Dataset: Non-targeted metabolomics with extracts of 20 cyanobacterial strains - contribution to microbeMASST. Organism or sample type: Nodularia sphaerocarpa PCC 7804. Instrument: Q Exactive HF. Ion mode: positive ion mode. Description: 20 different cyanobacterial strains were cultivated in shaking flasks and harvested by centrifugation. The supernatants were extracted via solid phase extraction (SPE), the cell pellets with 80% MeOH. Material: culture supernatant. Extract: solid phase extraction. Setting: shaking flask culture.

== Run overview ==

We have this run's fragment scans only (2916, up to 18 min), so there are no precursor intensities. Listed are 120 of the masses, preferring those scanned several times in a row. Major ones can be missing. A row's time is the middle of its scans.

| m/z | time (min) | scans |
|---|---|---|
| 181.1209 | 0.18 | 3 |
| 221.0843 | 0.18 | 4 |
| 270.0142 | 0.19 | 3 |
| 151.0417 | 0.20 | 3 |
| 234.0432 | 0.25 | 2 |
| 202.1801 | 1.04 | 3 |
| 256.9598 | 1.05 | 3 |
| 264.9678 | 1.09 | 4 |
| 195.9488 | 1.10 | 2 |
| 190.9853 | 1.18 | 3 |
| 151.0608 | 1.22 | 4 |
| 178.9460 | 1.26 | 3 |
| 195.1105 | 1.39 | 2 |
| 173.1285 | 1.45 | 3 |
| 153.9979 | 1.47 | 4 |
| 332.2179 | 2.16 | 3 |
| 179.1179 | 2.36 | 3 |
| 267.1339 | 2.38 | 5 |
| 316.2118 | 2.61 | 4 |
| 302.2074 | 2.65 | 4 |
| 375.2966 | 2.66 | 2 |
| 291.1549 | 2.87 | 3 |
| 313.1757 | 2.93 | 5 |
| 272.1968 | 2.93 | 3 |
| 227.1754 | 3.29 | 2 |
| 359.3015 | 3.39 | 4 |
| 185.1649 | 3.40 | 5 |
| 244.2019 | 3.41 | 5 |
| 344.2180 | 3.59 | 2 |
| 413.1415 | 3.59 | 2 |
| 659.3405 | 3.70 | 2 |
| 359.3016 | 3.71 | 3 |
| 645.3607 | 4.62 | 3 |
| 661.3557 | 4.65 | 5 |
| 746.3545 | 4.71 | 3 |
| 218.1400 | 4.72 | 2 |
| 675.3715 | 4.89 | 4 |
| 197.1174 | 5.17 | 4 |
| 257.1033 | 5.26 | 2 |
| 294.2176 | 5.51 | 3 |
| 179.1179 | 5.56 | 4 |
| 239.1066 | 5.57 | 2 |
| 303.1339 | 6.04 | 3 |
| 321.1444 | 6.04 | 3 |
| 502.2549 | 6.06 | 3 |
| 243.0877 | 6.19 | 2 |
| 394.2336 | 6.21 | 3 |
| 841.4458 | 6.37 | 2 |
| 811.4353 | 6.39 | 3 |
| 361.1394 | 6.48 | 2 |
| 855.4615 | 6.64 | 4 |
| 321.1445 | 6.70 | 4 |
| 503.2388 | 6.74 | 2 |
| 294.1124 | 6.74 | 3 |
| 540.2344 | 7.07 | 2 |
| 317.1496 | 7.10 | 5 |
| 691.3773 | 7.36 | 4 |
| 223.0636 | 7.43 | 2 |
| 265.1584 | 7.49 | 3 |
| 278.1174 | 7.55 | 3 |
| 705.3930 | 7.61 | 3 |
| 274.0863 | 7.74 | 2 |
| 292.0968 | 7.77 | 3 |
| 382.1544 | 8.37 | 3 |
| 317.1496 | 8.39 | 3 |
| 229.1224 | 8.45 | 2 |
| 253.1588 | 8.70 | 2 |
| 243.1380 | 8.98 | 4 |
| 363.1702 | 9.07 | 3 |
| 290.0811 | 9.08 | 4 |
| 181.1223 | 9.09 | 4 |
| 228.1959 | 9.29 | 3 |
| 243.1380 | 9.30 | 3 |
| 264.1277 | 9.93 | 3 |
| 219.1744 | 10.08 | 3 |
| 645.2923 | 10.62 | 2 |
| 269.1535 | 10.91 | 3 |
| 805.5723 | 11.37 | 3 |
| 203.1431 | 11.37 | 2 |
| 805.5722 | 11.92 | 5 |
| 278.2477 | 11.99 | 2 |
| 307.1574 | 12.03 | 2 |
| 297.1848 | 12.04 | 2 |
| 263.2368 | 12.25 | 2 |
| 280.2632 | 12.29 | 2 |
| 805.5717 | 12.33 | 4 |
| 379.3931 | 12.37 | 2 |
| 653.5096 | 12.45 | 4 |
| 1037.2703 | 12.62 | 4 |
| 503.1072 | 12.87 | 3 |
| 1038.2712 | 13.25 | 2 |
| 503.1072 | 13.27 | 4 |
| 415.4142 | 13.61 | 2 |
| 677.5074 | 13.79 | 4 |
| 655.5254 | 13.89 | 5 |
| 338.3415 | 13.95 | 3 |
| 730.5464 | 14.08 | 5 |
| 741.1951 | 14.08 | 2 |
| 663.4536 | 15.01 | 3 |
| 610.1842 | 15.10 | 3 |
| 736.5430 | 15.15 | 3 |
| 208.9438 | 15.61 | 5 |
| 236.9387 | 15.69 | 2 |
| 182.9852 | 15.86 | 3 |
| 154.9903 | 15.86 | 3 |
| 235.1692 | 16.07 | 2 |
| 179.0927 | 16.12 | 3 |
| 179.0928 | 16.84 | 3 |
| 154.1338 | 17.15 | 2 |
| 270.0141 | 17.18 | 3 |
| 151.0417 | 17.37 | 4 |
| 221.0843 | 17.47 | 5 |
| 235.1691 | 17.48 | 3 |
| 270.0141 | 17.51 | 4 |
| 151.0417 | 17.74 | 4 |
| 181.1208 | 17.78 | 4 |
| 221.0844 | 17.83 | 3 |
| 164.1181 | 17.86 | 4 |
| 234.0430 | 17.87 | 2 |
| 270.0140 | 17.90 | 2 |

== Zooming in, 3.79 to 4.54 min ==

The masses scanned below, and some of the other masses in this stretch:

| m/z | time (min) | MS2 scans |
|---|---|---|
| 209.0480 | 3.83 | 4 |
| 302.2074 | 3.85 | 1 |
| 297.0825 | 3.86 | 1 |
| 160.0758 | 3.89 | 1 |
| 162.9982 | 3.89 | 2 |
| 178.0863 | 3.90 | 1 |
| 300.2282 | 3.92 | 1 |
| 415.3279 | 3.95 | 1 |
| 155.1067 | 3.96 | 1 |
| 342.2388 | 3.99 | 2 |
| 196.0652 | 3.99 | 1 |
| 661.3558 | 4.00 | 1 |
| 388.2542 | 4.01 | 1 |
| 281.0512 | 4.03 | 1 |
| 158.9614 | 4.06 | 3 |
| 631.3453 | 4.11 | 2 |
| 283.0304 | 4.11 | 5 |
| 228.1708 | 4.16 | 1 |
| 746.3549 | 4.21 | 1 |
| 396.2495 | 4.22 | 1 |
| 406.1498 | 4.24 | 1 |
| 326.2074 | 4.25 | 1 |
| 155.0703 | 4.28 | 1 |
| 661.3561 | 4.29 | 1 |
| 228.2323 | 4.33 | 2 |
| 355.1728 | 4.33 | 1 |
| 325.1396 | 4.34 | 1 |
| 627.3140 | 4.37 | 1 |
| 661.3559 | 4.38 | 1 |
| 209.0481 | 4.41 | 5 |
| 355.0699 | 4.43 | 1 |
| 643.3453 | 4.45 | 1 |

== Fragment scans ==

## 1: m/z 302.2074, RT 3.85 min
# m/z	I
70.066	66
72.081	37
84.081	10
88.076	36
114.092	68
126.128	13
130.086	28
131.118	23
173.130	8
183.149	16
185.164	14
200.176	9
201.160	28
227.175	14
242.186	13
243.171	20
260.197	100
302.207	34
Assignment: C14H28N3O4+; most likely C14H27N3O4 as [M+H]+. No structure assigned. Confidence 0.75.
Peaks:
- m/z 302.207 C14H28N3O4+ (precursor)
- m/z 260.197 C12H26N3O3+ loss of C2H2O
- m/z 243.171 C12H23N2O3+ loss of C2H5NO
- m/z 227.175 C12H23N2O2+ loss of C2H5NO2
- m/z 201.160 C10H21N2O2+ loss of C4H7NO2
- m/z 200.176 C10H22N3O+ loss of C4H6O3
- m/z 183.149 C10H19N2O+ loss of C4H9NO3
- m/z 173.130 C8H17N2O2+ loss of C6H11NO2
- m/z 131.118 C6H15N2O+ loss of C8H13NO3
- m/z 130.086 C6H12NO2+ loss of C8H16N2O2
- m/z 126.128 C8H16N+ loss of C6H12N2O4
- m/z 114.092 C6H12NO+ loss of C8H16N2O3
- m/z 88.076 C4H10NO+
- m/z 84.081 C5H10N+
- m/z 72.081 C4H10N+
- m/z 70.066 C4H8N+

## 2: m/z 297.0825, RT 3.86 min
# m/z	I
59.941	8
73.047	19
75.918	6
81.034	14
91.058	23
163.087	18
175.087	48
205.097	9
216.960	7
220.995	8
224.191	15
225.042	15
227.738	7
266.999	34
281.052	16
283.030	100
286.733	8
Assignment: Likely iron adduct ion: FeC10H25O4S+. Confidence 0.68.

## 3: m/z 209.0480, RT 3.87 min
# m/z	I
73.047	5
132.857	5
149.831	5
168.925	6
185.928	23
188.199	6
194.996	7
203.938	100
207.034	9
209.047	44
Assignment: Reads as inorganic or metal-containing ion. Confidence 0.80.

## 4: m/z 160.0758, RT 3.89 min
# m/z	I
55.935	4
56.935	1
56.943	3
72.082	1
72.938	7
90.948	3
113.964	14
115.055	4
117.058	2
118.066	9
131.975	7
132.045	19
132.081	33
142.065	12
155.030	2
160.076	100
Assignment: Composition C10H10NO+; not identified further. Confidence 1.00.
Peaks:
- m/z 160.076 C10H10NO+ (precursor)
- m/z 142.065 C10H8N+ loss of H2O
- m/z 132.081 C9H10N+ loss of CO
- m/z 132.045 C8H6NO+ loss of C2H4
- m/z 118.066 C8H8N+ loss of C2H2O
- m/z 115.055 C9H7+ loss of CH3NO

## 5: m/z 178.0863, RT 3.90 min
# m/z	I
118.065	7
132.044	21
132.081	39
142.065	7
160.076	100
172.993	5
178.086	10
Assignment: C10H12NO2+; most likely C10H11NO2 as [M+H]+. No structure assigned. Confidence 0.90.
Peaks:
- m/z 178.086 C10H12NO2+ (precursor)
- m/z 160.076 C10H10NO+ loss of H2O
- m/z 142.065 C10H8N+ loss of 2 H2O
- m/z 132.081 C9H10N+ loss of CH2O2
- m/z 132.044 C8H6NO+ loss of C2H6O
- m/z 118.065 C8H8N+ loss of C2H4O2
Possible structures for C10H11NO2 [M+H]+ (probability):
- 0.09 3-(2-hydroxyethyl)-1,3-dihydroindol-2-one, O=C1Nc2ccccc2C1CCO
- 0.08 3-hydroxy-1,3,4,5-tetrahydro-1-benzazepin-2-one, O=C1Nc2ccccc2CCC1O
- 0.04 3a-Hydroxyfuroindoline, OC12CCOC1Nc1ccccc12
- 0.03 CC1c2ccccc2NC(=O)C1O (in silico)
- 0.76 other

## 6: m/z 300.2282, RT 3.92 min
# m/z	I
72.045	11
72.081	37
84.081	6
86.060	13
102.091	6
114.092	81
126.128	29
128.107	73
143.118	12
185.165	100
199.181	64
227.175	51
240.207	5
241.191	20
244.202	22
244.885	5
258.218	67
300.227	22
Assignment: C15H30N3O3+; most likely C15H29N3O3 as [M+H]+. No structure assigned. Confidence 0.77.
Peaks:
- m/z 300.227 C15H30N3O3+ (precursor)
- m/z 258.218 C13H28N3O2+ loss of C2H2O
- m/z 244.202 C12H26N3O2+ loss of C3H4O
- m/z 241.191 C13H25N2O2+ loss of C2H5NO
- m/z 240.207 C13H26N3O+ loss of C2H4O2
- m/z 227.175 C12H23N2O2+ loss of C3H7NO
- m/z 199.181 C11H23N2O+ loss of C4H7NO2
- m/z 185.165 C10H21N2O+ loss of C5H9NO2
- m/z 143.118 C7H15N2O+ loss of C8H15NO2
- m/z 128.107 C7H14NO+ loss of C8H16N2O2
- m/z 126.128 C8H16N+ loss of C7H14N2O3
- m/z 114.092 C6H12NO+ loss of C9H18N2O2
- m/z 102.091 C5H12NO+ loss of C10H18N2O2
- m/z 86.060 C4H8NO+
- m/z 84.081 C5H10N+
- m/z 72.081 C4H10N+
- m/z 72.045 C3H6NO+
Possible structures for C15H29N3O3 [M+H]+ (probability):
- 0.07 CCC(=O)NCCCCN(CCCCNC(C)=O)C(C)=O (in silico)
- 0.05 6-acetamido-N-(5-acetamidopentyl)hexanamide, CC(=O)NCCCCCNC(=O)CCCCCNC(C)=O
- 0.88 other

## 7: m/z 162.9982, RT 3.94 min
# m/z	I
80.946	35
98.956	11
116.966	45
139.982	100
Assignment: Reads as inorganic or metal-containing ion. Confidence 0.80.

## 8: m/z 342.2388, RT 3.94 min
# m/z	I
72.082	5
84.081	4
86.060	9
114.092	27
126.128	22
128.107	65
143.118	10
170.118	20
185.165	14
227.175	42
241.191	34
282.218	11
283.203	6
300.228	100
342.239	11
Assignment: C17H32N3O4+; most likely C17H31N3O4 as [M+H]+. No structure assigned. Confidence 0.80. Likely class: Carboxylic acids and derivatives.
Peaks:
- m/z 342.239 C17H32N3O4+ (precursor)
- m/z 300.228 C15H30N3O3+ loss of C2H2O
- m/z 283.203 C15H27N2O3+ loss of C2H5NO
- m/z 282.218 C15H28N3O2+ loss of C2H4O2
- m/z 241.191 C13H25N2O2+ loss of C4H7NO2
- m/z 227.175 C12H23N2O2+ loss of C5H9NO2
- m/z 185.165 C10H21N2O+ loss of C7H11NO3
- m/z 170.118 C9H16NO2+ loss of C8H16N2O2
- m/z 143.118 C7H15N2O+ loss of C10H17NO3
- m/z 128.107 C7H14NO+
- m/z 126.128 C8H16N+
- m/z 114.092 C6H12NO+
- m/z 86.060 C4H8NO+
- m/z 84.081 C5H10N+
- m/z 72.082 C4H10N+

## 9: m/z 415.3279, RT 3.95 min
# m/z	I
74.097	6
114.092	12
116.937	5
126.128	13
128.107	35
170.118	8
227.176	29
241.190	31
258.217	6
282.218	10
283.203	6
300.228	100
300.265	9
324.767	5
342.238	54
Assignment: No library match. No confident formula. By mass alone: 170.118 C9H16NO2+, 128.107 C7H14NO+, 126.128 C8H16N+, 114.092 C6H12NO+, 74.097 C4H12N+.

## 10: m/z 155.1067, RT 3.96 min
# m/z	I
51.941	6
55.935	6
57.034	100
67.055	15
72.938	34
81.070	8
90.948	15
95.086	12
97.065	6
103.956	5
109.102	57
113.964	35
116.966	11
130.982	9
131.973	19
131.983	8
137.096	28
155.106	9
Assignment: C9H15O2+; most likely C9H14O2 as [M+H]+. No structure assigned. Confidence 0.88.
Peaks:
- m/z 155.106 C9H15O2+ (precursor)
- m/z 137.096 C9H13O+ loss of H2O
- m/z 109.102 C8H13+ loss of CH2O2
- m/z 97.065 C6H9O+ loss of C3H6O
- m/z 95.086 C7H11+ loss of C2H4O2
- m/z 81.070 C6H9+ loss of C3H6O2
- m/z 67.055 C5H7+ loss of C4H8O2
- m/z 57.034 C3H5O+ loss of C6H10O

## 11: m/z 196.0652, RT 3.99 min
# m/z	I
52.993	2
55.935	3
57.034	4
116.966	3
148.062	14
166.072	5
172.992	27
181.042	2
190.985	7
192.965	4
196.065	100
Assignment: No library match. No confident formula. Mass differences fit CH4S to 148.062. By mass alone: 148.062 C6H6N5+.

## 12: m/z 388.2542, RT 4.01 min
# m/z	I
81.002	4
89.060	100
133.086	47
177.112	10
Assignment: [M+NH4]+ of C16H34O9: Octaethylene glycol, OCCOCCOCCOCCOCCOCCOCCOCCO. Confidence 0.91. Likely class: Organooxygen compounds.
Peaks:
- m/z 177.112 C8H17O4+ (piece *CCOCCOCCOCCO)
- m/z 133.086 C6H13O3+ (piece *CCOCCOCCO)
- m/z 89.060 C4H9O2+ (piece *CCOCCO)
Possible structures for C16H34O9 [M+NH4]+ (probability):
- 0.91 Octaethylene glycol, OCCOCCOCCOCCOCCOCCOCCOCCO
- 0.09 other

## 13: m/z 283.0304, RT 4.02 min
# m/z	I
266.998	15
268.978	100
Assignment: Reads as inorganic or metal-containing ion. Confidence 0.80.

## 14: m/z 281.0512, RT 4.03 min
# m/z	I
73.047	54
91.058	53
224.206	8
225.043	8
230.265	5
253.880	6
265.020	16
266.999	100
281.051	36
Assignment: Reads as siloxane background ion. Confidence 0.95.

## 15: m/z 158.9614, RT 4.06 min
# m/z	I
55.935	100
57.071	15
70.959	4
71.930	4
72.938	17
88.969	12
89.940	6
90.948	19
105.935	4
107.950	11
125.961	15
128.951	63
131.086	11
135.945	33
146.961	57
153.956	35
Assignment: Reads as salt cluster ion. Confidence 0.80.

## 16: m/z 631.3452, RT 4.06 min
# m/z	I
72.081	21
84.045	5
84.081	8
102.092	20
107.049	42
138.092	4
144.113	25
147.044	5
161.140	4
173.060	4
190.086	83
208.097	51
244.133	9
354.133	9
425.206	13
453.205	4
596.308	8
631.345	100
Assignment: Best ion formula, uncertain: C31H47N6O8+. This spectrum alone may not be enough to confirm it. Confidence 0.74.
Peaks:
- m/z 631.345 C31H47N6O8+ (precursor)
- m/z 596.308 C31H42N5O7+ loss of H2O + NH3
- m/z 244.133 C15H18NO2+
- m/z 208.097 C11H14NO3+
- m/z 190.086 C11H12NO2+
- m/z 173.060 C11H9O2+
- m/z 161.140 C6H17N4O+
- m/z 147.044 C9H7O2+
- m/z 144.113 C6H14N3O+
- m/z 138.092 C8H12NO+
- m/z 107.049 C7H7O+
- m/z 102.092 C5H12NO+
- m/z 84.081 C5H10N+
- m/z 84.045 C4H6NO+
- m/z 72.081 C4H10N+

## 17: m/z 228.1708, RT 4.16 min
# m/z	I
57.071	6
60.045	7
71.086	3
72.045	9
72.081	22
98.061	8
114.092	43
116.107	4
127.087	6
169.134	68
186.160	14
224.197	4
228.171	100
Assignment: C11H22N3O2+; most likely C11H21N3O2 as [M+H]+. No structure assigned. Confidence 0.91.
Peaks:
- m/z 228.171 C11H22N3O2+ (precursor)
- m/z 186.160 C9H20N3O+ loss of C2H2O
- m/z 169.134 C9H17N2O+ loss of C2H5NO
- m/z 127.087 C6H11N2O+ loss of C5H11NO
- m/z 116.107 C6H14NO+ loss of C5H8N2O
- m/z 114.092 C6H12NO+ loss of C5H10N2O
- m/z 98.061 C5H8NO+ loss of C6H14N2O
- m/z 72.081 C4H10N+ loss of C7H12N2O2
- m/z 72.045 C3H6NO+ loss of C8H16N2O
- m/z 71.086 C5H11+ loss of C6H11N3O2
- m/z 60.045 C2H6NO+ loss of C9H16N2O
- m/z 57.071 C4H9+ loss of C7H13N3O2

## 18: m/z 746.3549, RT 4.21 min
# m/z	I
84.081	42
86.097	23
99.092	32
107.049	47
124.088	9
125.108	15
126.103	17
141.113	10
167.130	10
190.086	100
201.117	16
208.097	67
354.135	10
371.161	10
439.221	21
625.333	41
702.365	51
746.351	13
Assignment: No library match. No confident formula. By mass alone: 167.130 C8H15N4+, 126.103 C6H12N3+, 125.108 C7H13N2+, 124.088 C6H10N3+, 107.049 C7H7O+, 99.092 C5H11N2+, 86.097 C5H12N+, 84.081 C5H10N+. Commonly read as 86.097 (leucine or isoleucine immonium), 84.081 (lysine or pipecolate immonium), though other structures fit.

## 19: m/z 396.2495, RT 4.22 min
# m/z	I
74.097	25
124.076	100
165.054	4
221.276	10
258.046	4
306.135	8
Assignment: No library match. Formula candidates: C20H34N3O5+ 0.57. If right, neutral C20H33N3O5, [M+H]+. Under C20H34N3O5+: assigned ions: 124.076 C7H10NO+, 74.097 C4H12N+.

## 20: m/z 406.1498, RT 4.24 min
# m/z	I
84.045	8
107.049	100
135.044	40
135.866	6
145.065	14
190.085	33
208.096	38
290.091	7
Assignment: Best ion formula, uncertain: C20H24NO8+. Confidence 0.84.
Peaks:
- m/z 145.065 C10H9O+
- m/z 135.044 C8H7O2+
- m/z 107.049 C7H7O+
- m/z 84.045 C4H6NO+

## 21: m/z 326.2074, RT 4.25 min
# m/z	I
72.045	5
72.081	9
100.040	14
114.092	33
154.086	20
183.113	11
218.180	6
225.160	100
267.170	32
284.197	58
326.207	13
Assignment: C16H28N3O4+; most likely C16H27N3O4 as [M+H]+. No structure assigned. Confidence 0.75.
Peaks:
- m/z 326.207 C16H28N3O4+ (precursor)
- m/z 284.197 C14H26N3O3+ loss of C2H2O
- m/z 267.170 C14H23N2O3+ loss of C2H5NO
- m/z 225.160 C12H21N2O2+ loss of C4H7NO2
- m/z 183.113 C9H15N2O2+ loss of C7H13NO2
- m/z 154.086 C8H12NO2+ loss of C8H16N2O2
- m/z 114.092 C6H12NO+
- m/z 100.040 C4H6NO2+
- m/z 72.081 C4H10N+
- m/z 72.045 C3H6NO+

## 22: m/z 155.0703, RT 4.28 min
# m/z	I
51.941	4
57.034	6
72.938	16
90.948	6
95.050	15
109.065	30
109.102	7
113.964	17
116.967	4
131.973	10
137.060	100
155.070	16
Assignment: C8H11O3+; most likely C8H10O3 as [M+H]+. No structure assigned. Confidence 0.84.
Peaks:
- m/z 155.070 C8H11O3+ (precursor)
- m/z 137.060 C8H9O2+ loss of H2O
- m/z 109.065 C7H9O+ loss of CH2O2
- m/z 95.050 C6H7O+ loss of C2H4O2
- m/z 57.034 C3H5O+ loss of C5H6O2

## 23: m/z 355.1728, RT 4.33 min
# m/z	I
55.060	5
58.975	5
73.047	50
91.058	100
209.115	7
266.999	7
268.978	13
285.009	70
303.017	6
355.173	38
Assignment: Reads as siloxane background ion. Confidence 0.95.

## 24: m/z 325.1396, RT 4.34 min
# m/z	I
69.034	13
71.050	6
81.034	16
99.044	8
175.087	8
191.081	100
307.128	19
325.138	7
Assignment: [M+H]+ of C15H20N2O6, probably Quinoxalinedione + 2Methyl +, Cc1cc2[nH]c(=O)c(=O)n(CC(O)C(O)C(O)CO)c2cc1C. Confidence 0.72. Likely class: Diazanaphthalenes.
Peaks:
- m/z 325.138 C15H21N2O6+ (precursor)
- m/z 191.081 C10H11N2O2+ (piece *n1c(=O)c(=O)[nH]c2cc(C)c(C)cc21)
- m/z 175.087 C10H11N2O+ loss of C5H10O5
- m/z 99.044 C5H7O2+
- m/z 81.034 C5H5O+
- m/z 71.050 C4H7O+
- m/z 69.034 C4H5O+
Possible structures for C15H20N2O6 [M+H]+ (probability):
- 0.72 Quinoxalinedione + 2Methyl +, Cc1cc2[nH]c(=O)c(=O)n(CC(O)C(O)C(O)CO)c2cc1C
- 0.28 other

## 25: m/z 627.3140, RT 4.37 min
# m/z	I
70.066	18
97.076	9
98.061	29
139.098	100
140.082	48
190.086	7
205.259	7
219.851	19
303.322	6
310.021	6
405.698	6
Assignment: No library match. Formula candidates: C31H43N6O8+ 0.09. By mass alone: 140.082 C6H10N3O+, 139.098 C6H11N4+, 98.061 C5H8NO+, 97.076 C5H9N2+, 70.066 C4H8N+. Commonly read as 70.066 (proline immonium), though other structures fit.

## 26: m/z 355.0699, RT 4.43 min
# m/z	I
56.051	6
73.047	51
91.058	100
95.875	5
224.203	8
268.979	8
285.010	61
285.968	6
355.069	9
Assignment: Reads as siloxane background ion. Confidence 0.95.

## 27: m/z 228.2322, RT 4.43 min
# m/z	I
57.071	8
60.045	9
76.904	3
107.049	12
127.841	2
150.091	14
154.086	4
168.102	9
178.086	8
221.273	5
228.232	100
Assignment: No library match. No confident formula. By mass alone: 60.045 C2H6NO+.

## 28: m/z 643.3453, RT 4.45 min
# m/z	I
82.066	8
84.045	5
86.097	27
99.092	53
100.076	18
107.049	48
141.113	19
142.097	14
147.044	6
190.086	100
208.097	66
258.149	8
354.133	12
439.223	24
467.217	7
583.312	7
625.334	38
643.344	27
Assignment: C32H47N6O8+; most likely C32H46N6O8 as [M+H]+. No structure assigned. Confidence 0.92.
Peaks:
- m/z 643.344 C32H47N6O8+ (precursor)
- m/z 625.334 C32H45N6O7+ loss of H2O
- m/z 583.312 C31H43N4O7+ loss of CH4N2O
- m/z 354.133 C18H18N4O4+•
- m/z 258.149 C16H20NO2+
- m/z 208.097 C11H14NO3+
- m/z 190.086 C11H12NO2+
- m/z 147.044 C9H7O2+
- m/z 142.097 C6H12N3O+
- m/z 141.113 C6H13N4+
- m/z 107.049 C7H7O+
- m/z 100.076 C5H10NO+
- m/z 99.092 C5H11N2+
- m/z 86.097 C5H12N+
- m/z 84.045 C4H6NO+
- m/z 82.066 C5H8N+

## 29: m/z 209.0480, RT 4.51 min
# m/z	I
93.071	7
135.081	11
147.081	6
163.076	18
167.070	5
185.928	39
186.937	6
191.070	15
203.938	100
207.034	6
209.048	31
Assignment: Reads as inorganic or metal-containing ion. This scan alone may not settle the call. Confidence 0.78.

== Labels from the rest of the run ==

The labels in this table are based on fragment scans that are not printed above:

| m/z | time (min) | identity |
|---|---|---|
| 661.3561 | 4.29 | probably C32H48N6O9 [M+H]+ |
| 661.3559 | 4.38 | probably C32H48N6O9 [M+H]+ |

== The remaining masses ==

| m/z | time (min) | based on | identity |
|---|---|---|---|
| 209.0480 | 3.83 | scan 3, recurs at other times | probably an inorganic or metal-containing ion (perhaps background, or a peak's tail) |
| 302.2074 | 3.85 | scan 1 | probably C14H27N3O4 [M+H]+ |
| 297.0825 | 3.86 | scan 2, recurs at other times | probably an iron adduct ion (perhaps background, or a peak's tail) |
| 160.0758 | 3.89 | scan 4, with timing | probably [M+H-H2O]+ of the molecule that gives 178.0863 (C10H11NO2) |
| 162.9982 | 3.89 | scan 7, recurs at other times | probably an inorganic or metal-containing ion (perhaps background, or a peak's tail) |
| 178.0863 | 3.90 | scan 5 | probably C10H11NO2 [M+H]+ |
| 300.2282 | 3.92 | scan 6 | probably C15H29N3O3 [M+H]+ |
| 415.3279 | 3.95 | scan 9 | unknown |
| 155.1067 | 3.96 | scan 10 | probably C9H14O2 [M+H]+ |
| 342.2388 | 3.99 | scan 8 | probably C17H31N3O4 [M+H]+ |
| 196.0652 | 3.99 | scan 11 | unknown |
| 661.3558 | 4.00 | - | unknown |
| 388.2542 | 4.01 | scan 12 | Octaethylene glycol, C16H34O9 [M+NH4]+, usually a lab contaminant |
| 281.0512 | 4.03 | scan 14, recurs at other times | probably a siloxane background ion (perhaps background, or a peak's tail) |
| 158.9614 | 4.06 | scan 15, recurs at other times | probably a salt cluster ion (perhaps background, or a peak's tail) |
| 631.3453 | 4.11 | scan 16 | tentatively C31H47N6O8+ |
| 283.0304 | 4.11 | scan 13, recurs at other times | probably an inorganic or metal-containing ion (perhaps background, or a peak's tail) |
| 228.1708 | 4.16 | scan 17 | probably C11H21N3O2 [M+H]+ |
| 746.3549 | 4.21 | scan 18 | unknown |
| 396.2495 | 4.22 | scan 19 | unknown |
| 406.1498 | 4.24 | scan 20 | tentatively C20H24NO8+ |
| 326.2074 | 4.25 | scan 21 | probably C16H27N3O4 [M+H]+ |
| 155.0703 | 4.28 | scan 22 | probably C8H10O3 [M+H]+ |
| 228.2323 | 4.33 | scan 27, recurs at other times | unknown (perhaps background, or a peak's tail) |
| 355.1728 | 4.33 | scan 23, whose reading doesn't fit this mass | unknown |
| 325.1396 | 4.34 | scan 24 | likely Quinoxalinedione + 2Methyl +, C15H20N2O6 [M+H]+ |
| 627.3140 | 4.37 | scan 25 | unknown |
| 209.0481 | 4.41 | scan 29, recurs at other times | probably an inorganic or metal-containing ion (perhaps background, or a peak's tail) |
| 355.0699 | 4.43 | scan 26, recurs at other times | probably a siloxane background ion (perhaps background, or a peak's tail) |
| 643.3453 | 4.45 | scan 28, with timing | probably [M+H-H2O]+ of the molecule that gives 661.3559 (C32H48N6O9) |

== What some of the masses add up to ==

- At 3.90 min, 2 masses probably come from one molecule, C10H11NO2: 178.0863 [M+H]+ and 160.0758 [M+H-H2O]+.
- At 4.38 min, 2 masses probably come from one molecule, C32H48N6O9: 661.3559 [M+H]+ and 643.3453 [M+H-H2O]+.